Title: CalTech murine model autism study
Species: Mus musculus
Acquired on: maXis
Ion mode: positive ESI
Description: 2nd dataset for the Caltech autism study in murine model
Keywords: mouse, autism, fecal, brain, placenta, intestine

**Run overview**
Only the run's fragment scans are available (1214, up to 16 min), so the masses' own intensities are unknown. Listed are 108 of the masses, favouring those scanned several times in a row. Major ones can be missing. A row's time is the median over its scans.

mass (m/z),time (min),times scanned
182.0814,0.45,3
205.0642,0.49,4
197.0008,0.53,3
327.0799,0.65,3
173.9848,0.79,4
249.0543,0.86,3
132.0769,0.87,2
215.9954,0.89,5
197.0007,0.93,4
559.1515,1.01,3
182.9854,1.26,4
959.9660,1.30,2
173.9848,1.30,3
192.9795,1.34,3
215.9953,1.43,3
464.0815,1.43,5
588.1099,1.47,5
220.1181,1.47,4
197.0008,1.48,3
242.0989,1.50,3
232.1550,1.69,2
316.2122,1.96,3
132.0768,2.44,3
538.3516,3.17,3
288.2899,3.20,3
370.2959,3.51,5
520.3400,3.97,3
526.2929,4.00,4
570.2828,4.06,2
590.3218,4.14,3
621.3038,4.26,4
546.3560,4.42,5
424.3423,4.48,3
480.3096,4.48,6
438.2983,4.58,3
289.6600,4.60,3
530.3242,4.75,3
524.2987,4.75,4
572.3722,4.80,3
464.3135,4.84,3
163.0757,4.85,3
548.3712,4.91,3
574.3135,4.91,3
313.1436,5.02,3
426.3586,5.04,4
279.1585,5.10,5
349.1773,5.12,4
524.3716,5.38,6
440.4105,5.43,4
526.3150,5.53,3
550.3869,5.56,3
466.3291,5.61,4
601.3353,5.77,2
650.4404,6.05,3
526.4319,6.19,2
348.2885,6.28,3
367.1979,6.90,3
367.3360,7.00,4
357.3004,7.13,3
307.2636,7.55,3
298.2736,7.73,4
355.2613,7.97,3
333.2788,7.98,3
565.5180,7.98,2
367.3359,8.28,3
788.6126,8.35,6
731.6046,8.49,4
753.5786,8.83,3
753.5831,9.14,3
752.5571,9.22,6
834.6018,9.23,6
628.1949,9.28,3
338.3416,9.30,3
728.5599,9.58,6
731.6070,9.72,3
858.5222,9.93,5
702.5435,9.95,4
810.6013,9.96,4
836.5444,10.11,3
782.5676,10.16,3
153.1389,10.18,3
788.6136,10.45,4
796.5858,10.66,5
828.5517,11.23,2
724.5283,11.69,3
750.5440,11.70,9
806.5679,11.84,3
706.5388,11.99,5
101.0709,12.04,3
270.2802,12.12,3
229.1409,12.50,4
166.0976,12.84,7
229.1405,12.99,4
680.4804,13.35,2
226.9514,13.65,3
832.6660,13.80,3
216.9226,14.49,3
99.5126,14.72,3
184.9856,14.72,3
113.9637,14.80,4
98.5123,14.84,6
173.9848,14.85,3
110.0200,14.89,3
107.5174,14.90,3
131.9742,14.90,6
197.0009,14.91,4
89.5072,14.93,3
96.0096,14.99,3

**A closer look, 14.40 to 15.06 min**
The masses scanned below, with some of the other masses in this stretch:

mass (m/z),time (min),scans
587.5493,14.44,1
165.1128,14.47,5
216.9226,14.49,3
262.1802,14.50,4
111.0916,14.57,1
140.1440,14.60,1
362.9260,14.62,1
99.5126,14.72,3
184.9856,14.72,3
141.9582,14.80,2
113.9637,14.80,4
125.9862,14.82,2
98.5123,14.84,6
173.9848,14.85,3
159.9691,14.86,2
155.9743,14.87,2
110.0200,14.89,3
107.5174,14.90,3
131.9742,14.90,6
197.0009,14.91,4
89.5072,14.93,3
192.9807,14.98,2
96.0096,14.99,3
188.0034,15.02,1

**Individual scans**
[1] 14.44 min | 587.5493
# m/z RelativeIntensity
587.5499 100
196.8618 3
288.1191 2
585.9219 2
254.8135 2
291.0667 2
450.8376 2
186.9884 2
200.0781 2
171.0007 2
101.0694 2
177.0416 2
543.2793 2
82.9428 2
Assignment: Best ion formula, uncertain: C36H72N2NaO2+. This ion alone may not settle the call.

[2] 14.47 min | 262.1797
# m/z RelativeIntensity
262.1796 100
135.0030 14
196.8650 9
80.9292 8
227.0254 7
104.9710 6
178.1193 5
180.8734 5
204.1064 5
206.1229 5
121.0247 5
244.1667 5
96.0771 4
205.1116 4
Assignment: Best ion formula, uncertain: C16H24NO2+. A better scan would help confirm this.

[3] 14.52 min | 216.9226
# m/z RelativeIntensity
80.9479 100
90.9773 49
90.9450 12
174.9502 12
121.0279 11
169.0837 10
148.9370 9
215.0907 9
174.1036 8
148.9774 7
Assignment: Likely salt cluster ion: C2H2O4ClNa4+. (p = 0.97)

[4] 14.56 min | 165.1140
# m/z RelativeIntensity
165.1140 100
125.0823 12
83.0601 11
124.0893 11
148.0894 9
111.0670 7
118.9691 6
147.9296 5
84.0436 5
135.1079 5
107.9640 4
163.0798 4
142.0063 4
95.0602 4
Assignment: Ion formula C8H13N4+; adduct and structure open. A better scan would help confirm this.

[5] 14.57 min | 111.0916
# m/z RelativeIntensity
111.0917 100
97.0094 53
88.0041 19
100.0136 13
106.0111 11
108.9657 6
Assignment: Ion formula C6H11N2+; adduct and structure open.

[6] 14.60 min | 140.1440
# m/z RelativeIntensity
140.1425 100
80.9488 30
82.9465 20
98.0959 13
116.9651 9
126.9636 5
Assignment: Best ion formula, uncertain: C9H18N+. A better scan would help confirm this.

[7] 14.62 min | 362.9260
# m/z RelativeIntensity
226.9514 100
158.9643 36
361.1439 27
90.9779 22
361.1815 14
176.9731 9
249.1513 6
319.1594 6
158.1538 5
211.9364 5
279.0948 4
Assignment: Reads as salt cluster ion. (p = 0.80)

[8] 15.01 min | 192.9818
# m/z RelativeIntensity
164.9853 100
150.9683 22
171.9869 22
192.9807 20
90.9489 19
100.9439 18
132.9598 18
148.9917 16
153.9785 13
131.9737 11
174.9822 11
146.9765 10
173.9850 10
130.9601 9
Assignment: Reads as inorganic or metal-containing ion. (p = 0.65)

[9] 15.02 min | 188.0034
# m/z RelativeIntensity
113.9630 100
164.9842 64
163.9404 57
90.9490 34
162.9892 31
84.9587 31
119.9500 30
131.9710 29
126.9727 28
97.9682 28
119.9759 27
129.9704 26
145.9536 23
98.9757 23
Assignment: Reads as inorganic or metal-containing ion. (p = 0.65)

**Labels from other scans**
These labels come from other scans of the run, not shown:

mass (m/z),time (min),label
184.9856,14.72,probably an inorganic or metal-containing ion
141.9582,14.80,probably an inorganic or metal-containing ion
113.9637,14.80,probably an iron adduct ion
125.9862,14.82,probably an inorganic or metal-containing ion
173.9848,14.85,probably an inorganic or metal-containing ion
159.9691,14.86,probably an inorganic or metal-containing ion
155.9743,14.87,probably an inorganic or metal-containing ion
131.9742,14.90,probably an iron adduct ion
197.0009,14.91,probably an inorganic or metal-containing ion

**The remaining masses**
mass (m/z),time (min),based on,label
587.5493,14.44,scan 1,tentatively C36H72N2NaO2+
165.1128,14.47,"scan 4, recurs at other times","probably C8H13N4+ (perhaps background, or a peak's tail)"
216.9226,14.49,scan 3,probably a salt cluster ion
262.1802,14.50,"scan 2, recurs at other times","tentatively C16H24NO2+ (perhaps background, or a peak's tail)"
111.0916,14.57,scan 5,probably C6H11N2+
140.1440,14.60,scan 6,tentatively C9H18N+
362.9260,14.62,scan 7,probably a salt cluster ion
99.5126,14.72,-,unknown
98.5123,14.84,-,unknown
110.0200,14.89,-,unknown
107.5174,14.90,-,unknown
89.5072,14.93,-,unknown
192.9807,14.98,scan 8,probably an inorganic or metal-containing ion
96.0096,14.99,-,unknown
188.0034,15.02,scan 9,probably an inorganic or metal-containing ion